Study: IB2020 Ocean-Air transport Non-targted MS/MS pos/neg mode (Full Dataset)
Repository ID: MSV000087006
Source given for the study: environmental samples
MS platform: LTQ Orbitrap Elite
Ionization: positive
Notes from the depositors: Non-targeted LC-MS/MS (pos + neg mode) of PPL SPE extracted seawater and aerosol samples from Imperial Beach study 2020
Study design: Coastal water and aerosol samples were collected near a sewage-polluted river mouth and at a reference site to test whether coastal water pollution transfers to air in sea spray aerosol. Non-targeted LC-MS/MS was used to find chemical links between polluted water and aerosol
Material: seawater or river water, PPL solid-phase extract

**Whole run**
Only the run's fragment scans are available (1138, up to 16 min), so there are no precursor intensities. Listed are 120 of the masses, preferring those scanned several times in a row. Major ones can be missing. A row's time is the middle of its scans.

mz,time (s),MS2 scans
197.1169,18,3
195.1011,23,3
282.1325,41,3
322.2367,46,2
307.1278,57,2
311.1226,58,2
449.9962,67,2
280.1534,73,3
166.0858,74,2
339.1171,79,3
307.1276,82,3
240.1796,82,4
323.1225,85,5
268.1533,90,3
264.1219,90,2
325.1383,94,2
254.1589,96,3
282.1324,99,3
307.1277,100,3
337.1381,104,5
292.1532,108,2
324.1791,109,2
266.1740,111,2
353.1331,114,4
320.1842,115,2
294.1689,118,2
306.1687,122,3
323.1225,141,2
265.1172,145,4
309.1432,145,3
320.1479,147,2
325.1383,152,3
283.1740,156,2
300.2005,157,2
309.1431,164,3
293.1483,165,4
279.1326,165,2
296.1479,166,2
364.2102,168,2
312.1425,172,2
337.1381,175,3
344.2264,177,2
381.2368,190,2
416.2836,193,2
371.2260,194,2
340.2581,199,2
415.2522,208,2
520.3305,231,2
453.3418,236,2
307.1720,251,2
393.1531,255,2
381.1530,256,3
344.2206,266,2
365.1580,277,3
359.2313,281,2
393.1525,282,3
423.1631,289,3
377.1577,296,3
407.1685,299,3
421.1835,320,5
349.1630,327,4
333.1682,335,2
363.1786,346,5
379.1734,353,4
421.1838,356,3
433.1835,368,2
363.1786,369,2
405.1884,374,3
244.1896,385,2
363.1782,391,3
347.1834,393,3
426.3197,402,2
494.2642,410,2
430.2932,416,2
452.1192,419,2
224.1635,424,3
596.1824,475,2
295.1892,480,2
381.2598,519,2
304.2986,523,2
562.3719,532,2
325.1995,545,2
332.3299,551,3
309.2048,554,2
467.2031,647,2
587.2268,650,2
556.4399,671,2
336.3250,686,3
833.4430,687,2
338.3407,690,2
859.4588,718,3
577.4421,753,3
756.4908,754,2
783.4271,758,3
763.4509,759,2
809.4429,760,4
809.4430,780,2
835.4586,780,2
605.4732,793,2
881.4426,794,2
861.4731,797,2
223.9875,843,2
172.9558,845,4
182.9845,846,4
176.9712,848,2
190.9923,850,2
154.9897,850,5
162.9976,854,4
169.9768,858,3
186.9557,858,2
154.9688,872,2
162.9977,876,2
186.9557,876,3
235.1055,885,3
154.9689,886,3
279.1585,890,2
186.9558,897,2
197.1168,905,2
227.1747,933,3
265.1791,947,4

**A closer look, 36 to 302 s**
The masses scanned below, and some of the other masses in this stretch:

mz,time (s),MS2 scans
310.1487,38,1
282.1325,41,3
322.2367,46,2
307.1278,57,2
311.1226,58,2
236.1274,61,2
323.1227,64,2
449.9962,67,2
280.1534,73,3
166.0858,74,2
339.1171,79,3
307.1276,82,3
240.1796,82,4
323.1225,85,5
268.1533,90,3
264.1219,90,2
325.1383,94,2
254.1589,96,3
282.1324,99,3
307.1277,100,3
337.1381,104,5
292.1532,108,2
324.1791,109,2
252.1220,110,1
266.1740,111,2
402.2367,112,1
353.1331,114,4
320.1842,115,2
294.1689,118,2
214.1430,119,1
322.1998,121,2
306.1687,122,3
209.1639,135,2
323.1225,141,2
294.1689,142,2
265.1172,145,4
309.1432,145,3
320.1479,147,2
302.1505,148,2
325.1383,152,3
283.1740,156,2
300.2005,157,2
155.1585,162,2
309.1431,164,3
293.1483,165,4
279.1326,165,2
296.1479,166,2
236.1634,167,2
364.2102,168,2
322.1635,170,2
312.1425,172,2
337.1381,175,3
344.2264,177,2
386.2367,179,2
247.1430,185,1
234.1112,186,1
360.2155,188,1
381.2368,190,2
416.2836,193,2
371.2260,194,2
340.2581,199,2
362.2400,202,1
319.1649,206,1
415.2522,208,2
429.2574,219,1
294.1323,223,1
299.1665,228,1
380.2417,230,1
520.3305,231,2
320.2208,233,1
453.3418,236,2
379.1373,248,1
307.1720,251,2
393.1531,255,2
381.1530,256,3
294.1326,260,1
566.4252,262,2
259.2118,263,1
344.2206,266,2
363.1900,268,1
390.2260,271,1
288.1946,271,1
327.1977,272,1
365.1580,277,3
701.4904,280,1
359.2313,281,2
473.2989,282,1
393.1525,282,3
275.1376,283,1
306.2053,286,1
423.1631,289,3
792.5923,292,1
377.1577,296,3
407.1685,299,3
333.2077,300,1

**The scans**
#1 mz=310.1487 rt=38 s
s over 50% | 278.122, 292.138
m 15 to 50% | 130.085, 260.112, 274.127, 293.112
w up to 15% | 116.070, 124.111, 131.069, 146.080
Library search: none. Formula: undetermined. Precursor loses H2O to 292.138, CH4O to 278.122, 2 H2O to 274.127, C6H12O6 to 130.085. Fragments with one fitting formula: 146.080 C6H12NO3+, 131.069 C6H11O3+, 130.085 C6H12NO2+, 116.070 C5H10NO2+.

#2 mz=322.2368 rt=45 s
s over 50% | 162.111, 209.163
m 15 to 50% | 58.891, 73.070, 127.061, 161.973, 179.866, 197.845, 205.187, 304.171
Ion formula probably C19H32NO3+.

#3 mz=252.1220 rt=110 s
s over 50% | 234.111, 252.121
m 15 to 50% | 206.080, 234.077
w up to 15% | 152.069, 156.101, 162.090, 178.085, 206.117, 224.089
Ion C13H18NO4+, likely [M+H]+ of C13H17NO4; structure open.
Annotated peaks: 252.121 precursor; 234.111 C13H16NO3+ loss of H2O; 206.080 C11H12NO3+ loss of C2H6O; 178.085 C10H12NO2+ loss of C3H6O2

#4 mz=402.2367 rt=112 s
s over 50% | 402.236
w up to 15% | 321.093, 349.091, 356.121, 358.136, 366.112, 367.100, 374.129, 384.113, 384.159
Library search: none. Formula: undetermined.

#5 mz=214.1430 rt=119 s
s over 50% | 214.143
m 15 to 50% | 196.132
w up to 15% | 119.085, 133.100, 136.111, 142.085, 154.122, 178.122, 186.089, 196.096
Ion C11H20NO3+, likely [M+H]+ of C11H19NO3; structure open.
Annotated peaks: 214.143 precursor; 196.132 C11H18NO2+ loss of H2O; 178.122 C11H16NO+ loss of 2 H2O; 154.122 C9H16NO+ loss of C2H4O2; 142.085 C7H12NO2+ loss of C4H8O; 136.111 C9H14N+ loss of C2H6O3; 133.100 C10H13+; 119.085 C9H11+

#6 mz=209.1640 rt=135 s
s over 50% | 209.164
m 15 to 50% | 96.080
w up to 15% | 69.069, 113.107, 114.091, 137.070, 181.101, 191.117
The ion is C12H21N2O+.
Chance of each structure for C12H20N2O [M+H]+: 1-(3,4,5,6-tetrahydro-2H-azepin-7-yl)azepan-2-one, O=C1CCCCCN1C1=NCCCCC1, p=0.12; other, p=0.88
Annotated peaks: 209.164 precursor; 113.107 C6H13N2+ loss of C6H8O; 96.080 C6H10N+

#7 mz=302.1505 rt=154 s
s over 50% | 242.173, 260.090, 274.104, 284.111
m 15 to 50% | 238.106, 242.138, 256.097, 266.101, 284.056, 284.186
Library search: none. Formula: undetermined.

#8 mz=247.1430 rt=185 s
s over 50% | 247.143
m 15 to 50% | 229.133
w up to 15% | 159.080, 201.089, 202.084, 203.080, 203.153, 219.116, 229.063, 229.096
The ion is C14H19N2O2+.
Annotated peaks: 247.143 precursor; 229.133 C14H17N2O+ loss of H2O; 203.153 C13H19N2+ loss of CO2; 203.080 C11H11N2O2+ loss of C3H8; 202.084 C12H12NO2+ loss of C2H7N; 159.080 C11H11O+ loss of C3H8N2O

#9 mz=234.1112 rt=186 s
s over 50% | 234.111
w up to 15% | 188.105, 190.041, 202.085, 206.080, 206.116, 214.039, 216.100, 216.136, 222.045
The ion is C13H16NO3+.
Annotated peaks: 234.111 precursor; 216.100 C13H14NO2+ loss of H2O; 206.116 C12H16NO2+ loss of CO; 206.080 C11H12NO3+ loss of C2H4; 202.085 C12H12NO2+ loss of CH4O

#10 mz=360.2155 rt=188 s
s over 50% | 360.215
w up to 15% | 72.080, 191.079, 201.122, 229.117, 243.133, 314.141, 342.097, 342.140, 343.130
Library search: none. Formula: undetermined. Fragments with one fitting formula: 72.080 C4H10N+.

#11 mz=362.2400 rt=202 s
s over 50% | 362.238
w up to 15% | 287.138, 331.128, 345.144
Ion formula probably C18H33N3NaO3+. Another ion of the same compound would help confirm this.

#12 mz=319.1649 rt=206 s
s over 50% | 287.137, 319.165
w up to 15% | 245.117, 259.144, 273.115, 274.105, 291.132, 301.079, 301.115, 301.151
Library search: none. Formula candidates: C17H23N2O4+ 0.57. If right, neutral C17H22N2O4, [M+H]+. If C17H23N2O4+: assigned ions: 291.132 C15H19N2O4+, 287.137 C16H19N2O3+, 274.105 C15H16NO4+. Precursor loses CH4O to 287.137, C2H4O2 to 259.144.

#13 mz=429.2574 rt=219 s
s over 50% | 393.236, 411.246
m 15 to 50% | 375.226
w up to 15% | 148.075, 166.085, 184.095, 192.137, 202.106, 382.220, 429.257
Ion C21H37N2O7+, likely [M+H]+ of C21H36N2O7; structure open.
Annotated peaks: 429.257 precursor; 411.246 C21H35N2O6+ loss of H2O; 393.236 C21H33N2O5+ loss of 2 H2O; 382.220 C20H32NO6+ loss of CH5NO; 375.226 C21H31N2O4+ loss of 3 H2O; 202.106 C9H16NO4+; 192.137 C12H18NO+; 184.095 C9H14NO3+; 166.085 C9H12NO2+; 148.075 C9H10NO+

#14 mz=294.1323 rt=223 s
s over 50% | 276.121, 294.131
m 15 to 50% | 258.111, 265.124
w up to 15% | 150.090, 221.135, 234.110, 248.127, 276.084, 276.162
Ion C15H20NO5+, likely [M+H]+ of C15H19NO5; structure open.
Annotated peaks: 294.131 precursor; 276.121 C15H18NO4+ loss of H2O; 258.111 C15H16NO3+ loss of 2 H2O; 248.127 C14H18NO3+ loss of CH2O2; 234.110 C13H16NO3+ loss of C2H4O2; 150.090 C9H12NO+

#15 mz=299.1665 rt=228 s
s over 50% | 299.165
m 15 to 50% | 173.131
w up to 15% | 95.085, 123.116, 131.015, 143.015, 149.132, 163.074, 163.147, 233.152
Ion formula probably C16H27O3S+.
Annotated peaks: 299.165 precursor; 233.152 C15H21O2+; 173.131 C13H17+; 163.147 C12H19+; 163.074 C10H11O2+; 149.132 C11H17+; 143.015 C6H7O2S+; 131.015 C5H7O2S+; 123.116 C9H15+; 95.085 C7H11+

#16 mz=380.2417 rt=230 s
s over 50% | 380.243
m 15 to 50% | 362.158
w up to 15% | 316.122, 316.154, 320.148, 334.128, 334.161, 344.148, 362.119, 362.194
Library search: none. Formula: undetermined.

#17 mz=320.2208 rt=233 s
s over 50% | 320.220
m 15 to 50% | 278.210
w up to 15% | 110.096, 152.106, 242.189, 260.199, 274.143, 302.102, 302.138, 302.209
The ion is C19H30NO3+.
Annotated peaks: 320.220 precursor; 302.209 C19H28NO2+ loss of H2O; 278.210 C17H28NO2+ loss of C2H2O; 260.199 C17H26NO+ loss of C2H4O2; 242.189 C17H24N+ loss of C2H6O3; 152.106 C9H14NO+; 110.096 C7H12N+

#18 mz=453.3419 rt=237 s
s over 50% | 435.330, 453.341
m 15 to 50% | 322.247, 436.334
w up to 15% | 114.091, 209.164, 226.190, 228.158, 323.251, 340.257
The ion is C24H45N4O4+.
Annotated peaks: 453.341 precursor; 435.330 C24H43N4O3+ loss of H2O; 340.257 C18H34N3O3+; 322.247 C18H32N3O2+; 228.158 C12H22NO3+; 209.164 C12H21N2O+

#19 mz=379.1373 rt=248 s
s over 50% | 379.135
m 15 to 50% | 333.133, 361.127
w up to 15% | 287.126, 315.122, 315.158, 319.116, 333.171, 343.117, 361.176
The ion is C19H23O8+.

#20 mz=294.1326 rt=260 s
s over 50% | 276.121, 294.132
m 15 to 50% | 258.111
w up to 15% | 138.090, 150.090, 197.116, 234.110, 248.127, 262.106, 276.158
Ion C15H20NO5+, likely [M+H]+ of C15H19NO5; structure open.
Annotated peaks: 294.132 precursor; 276.121 C15H18NO4+ loss of H2O; 262.106 C14H16NO4+ loss of CH4O; 258.111 C15H16NO3+ loss of 2 H2O; 248.127 C14H18NO3+ loss of CH2O2; 234.110 C13H16NO3+ loss of C2H4O2; 197.116 C11H17O3+ loss of C4H3NO2; 150.090 C9H12NO+; 138.090 C8H12NO+

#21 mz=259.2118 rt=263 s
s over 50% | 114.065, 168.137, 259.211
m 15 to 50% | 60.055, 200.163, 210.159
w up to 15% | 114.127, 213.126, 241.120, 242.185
Ion C12H27N4O2+, likely [M+H]+ of C12H26N4O2; structure open.
Annotated peaks: 259.211 precursor; 242.185 C12H24N3O2+ loss of NH3; 210.159 C11H20N3O+; 200.163 C11H22NO2+ loss of CH5N3; 168.137 C10H18NO+ loss of C2H9N3O; 114.127 C7H16N+; 114.065 C4H8N3O+

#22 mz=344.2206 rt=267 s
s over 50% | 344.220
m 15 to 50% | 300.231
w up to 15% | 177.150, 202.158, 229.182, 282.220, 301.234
The ion is C21H30NO3+. Likely class: Pyridines and derivatives.
Annotated peaks: 344.220 precursor; 300.231 C20H30NO+ loss of CO2; 202.158 C14H20N+

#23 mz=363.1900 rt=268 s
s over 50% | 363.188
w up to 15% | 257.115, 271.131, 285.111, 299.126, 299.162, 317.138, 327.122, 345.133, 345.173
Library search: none. Formula: undetermined.

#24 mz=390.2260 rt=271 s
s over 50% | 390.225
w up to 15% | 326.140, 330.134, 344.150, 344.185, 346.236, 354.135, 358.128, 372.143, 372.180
Reads as calcium adduct ion (CaC16H36N3O5+).

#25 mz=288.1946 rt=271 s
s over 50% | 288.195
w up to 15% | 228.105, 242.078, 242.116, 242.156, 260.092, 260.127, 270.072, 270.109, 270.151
Ion formula probably C18H26NO2+.

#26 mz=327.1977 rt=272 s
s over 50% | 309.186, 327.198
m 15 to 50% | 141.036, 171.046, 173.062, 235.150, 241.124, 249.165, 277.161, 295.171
The ion is C18H31O3S+.
Annotated peaks: 327.198 precursor; 309.186 C18H29O2S+ loss of H2O; 295.171 C17H27O2S+ loss of CH4O; 277.161 C17H25OS+; 249.165 C16H25S+ loss of C2H6O3; 241.124 C13H21O2S+ loss of C5H10O; 235.150 C15H23S+ loss of C3H8O3; 173.062 C8H13O2S+; 171.046 C8H11O2S+; 141.036 C7H9OS+

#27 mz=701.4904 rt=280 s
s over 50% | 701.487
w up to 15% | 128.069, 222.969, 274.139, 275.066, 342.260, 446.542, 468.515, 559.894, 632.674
Ion formula probably C36H66N6NaO6+. Another ion of the same compound would help confirm this.

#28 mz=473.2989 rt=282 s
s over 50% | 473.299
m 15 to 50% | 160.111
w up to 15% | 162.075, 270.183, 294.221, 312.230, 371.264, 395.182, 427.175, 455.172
Ion C27H41N2O5+, likely [M+H]+ of C27H40N2O5; structure open.
Chance of each structure for C27H40N2O5 [M+H]+: CC(=O)C1CCC2C3CCC4=CC(=NOCC(=O)NCCCC(=O)O)CCC4(C)C3CCC12C (in silico), p=0.10; COC(=O)C(C)NC(=O)CON=C1C=C2CCC3C(CCC4(C)C(C(C)=O)CCC34)C2(C)CC1 (in silico), p=0.05; CC(=O)C1CCC2C3CCC4=CC(=NOC(=O)C(NC(=O)O)C(C)C)CCC4(C)C3CCC12C, p=0.04; other, p=0.81
Annotated peaks: 473.299 precursor; 312.230 C21H30NO+; 270.183 C18H24NO+; 162.075 C6H12NO4+; 160.111 C11H14N+

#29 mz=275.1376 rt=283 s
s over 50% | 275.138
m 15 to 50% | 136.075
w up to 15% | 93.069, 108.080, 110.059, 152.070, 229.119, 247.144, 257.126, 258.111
Ion C15H19N2O3+, likely [M+H]+ of C15H18N2O3; structure open.
Annotated peaks: 275.138 precursor; 258.111 C15H16NO3+ loss of NH3; 257.126 C15H17N2O2+ loss of H2O; 152.070 C8H10NO2+; 136.075 C8H10NO+; 110.059 C6H8NO+; 108.080 C7H10N+; 93.069 C7H9+

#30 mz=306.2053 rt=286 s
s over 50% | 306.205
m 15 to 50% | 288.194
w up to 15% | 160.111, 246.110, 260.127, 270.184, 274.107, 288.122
Ion C18H28NO3+, likely [M+H]+ of C18H27NO3; structure open.
Chance of each structure for C18H27NO3 [M+H]+: Preubetain E, CN1C(CCCCCC(=O)O)CC(O)C1Cc1ccccc1, p=0.10; CCCCCC(O)C=CCNC(Cc1ccccc1)C(=O)O, p=0.03; CC(CCC(=O)O)C1CCC2C3CCC(=O)NC3=CCC12C, p=0.03; other, p=0.84
Annotated peaks: 306.205 precursor; 288.194 C18H26NO2+ loss of H2O

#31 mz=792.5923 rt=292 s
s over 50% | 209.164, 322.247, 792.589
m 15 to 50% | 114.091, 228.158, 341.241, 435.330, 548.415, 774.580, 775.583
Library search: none. Formula: undetermined. Precursor loses H2O to 774.580. Fragments with one fitting formula: 114.091 C6H12NO+.

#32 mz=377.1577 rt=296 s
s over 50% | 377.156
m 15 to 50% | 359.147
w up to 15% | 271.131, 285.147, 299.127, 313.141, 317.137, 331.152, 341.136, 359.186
The ion is C20H25O7+.
Annotated peaks: 377.156 precursor; 359.147 C20H23O6+ loss of H2O; 341.136 C20H21O5+ loss of 2 H2O; 331.152 C19H23O5+ loss of CH2O2; 317.137 C18H21O5+ loss of C2H4O2; 313.141 C19H21O4+ loss of CH2O2 + H2O; 299.127 C18H19O4+ loss of C2H6O3; 285.147 C18H21O3+ loss of C2H4O4; 271.131 C17H19O3+

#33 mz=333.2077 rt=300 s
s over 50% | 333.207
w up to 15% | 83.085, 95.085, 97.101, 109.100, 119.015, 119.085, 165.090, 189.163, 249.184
C17H33O4S+ fits the precursor's mass; [M+H]+ of C17H32O4S. Structure not assigned.
Annotated peaks: 333.207 precursor; 249.184 C16H25O2+; 189.163 C14H21+; 165.090 C10H13O2+; 119.085 C9H11+; 119.015 C4H7O2S+; 109.100 C8H13+; 97.101 C7H13+; 95.085 C7H11+; 83.085 C6H11+

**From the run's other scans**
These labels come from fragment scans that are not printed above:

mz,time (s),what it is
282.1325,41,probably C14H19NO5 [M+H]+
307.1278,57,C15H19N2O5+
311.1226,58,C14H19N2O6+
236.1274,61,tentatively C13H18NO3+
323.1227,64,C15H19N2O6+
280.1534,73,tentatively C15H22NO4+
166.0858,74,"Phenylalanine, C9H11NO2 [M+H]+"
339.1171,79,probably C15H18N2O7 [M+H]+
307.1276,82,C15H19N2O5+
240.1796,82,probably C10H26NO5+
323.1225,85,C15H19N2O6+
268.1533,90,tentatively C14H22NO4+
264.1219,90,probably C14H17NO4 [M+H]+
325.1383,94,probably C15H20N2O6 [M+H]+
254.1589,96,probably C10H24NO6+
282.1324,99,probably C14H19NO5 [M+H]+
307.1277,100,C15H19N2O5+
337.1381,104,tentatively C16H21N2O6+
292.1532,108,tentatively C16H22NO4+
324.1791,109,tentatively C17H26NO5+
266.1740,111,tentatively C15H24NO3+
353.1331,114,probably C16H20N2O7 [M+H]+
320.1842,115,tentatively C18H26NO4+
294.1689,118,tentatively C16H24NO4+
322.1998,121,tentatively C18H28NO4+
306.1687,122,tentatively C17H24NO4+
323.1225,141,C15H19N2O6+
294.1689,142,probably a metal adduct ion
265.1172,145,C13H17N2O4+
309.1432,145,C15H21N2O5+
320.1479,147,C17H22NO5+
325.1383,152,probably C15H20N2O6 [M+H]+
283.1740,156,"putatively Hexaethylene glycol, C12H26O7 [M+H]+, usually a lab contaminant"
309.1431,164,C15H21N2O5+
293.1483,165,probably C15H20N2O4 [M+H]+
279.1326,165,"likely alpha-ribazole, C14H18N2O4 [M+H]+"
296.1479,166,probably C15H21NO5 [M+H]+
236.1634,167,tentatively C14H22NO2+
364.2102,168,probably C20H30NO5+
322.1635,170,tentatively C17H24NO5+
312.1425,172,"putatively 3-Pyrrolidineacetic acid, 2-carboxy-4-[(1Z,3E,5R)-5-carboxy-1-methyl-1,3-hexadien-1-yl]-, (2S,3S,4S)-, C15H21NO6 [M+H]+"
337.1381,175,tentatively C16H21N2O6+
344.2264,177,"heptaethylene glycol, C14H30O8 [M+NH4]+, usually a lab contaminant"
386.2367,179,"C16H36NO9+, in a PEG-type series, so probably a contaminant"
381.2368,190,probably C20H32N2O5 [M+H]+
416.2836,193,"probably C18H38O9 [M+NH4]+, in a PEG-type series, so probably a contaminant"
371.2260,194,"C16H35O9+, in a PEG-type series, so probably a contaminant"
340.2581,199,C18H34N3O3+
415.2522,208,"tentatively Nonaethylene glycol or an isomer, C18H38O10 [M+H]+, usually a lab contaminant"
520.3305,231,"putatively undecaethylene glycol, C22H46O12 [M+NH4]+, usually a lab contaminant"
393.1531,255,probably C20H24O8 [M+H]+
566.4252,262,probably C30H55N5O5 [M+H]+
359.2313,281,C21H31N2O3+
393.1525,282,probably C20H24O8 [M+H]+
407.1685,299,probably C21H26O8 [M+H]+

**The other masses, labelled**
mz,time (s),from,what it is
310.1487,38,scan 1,unknown
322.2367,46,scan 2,tentatively C19H32NO3+
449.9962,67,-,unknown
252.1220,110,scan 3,probably C13H17NO4 [M+H]+
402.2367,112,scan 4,unknown
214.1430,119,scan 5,probably C11H19NO3 [M+H]+
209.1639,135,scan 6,C12H21N2O+
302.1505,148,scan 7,unknown
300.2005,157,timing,"probably [M+NH4]+ of the molecule that gives 283.1740 (putatively Hexaethylene glycol), usually a lab contaminant"
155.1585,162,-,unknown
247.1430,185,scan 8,C14H19N2O2+
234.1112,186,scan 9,C13H16NO3+
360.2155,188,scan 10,unknown
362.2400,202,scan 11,tentatively C18H33N3NaO3+
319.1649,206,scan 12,unknown
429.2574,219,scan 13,probably C21H36N2O7 [M+H]+
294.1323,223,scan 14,probably C15H19NO5 [M+H]+
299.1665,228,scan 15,tentatively C16H27O3S+
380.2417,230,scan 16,unknown
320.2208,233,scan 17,C19H30NO3+
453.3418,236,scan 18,C24H45N4O4+
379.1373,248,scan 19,probably C19H23O8+
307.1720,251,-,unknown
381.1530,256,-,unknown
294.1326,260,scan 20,probably C15H19NO5 [M+H]+
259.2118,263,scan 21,probably C12H26N4O2 [M+H]+
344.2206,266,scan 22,C21H30NO3+
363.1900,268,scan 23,unknown
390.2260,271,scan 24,probably a calcium adduct ion
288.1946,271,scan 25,tentatively C18H26NO2+
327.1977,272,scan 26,C18H31O3S+
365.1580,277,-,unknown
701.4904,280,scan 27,tentatively C36H66N6NaO6+
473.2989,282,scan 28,probably C27H40N2O5 [M+H]+
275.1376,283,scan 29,probably C15H18N2O3 [M+H]+
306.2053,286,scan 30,probably C18H27NO3 [M+H]+
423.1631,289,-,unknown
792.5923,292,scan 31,unknown
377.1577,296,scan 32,C20H25O7+
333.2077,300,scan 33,probably C17H32O4S [M+H]+

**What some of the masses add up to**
- At 156 s, 2 masses probably come from one molecule, putatively Hexaethylene glycol (C12H26O7), usually a lab contaminant: 283.1740 [M+H]+ and 300.2005 [M+NH4]+.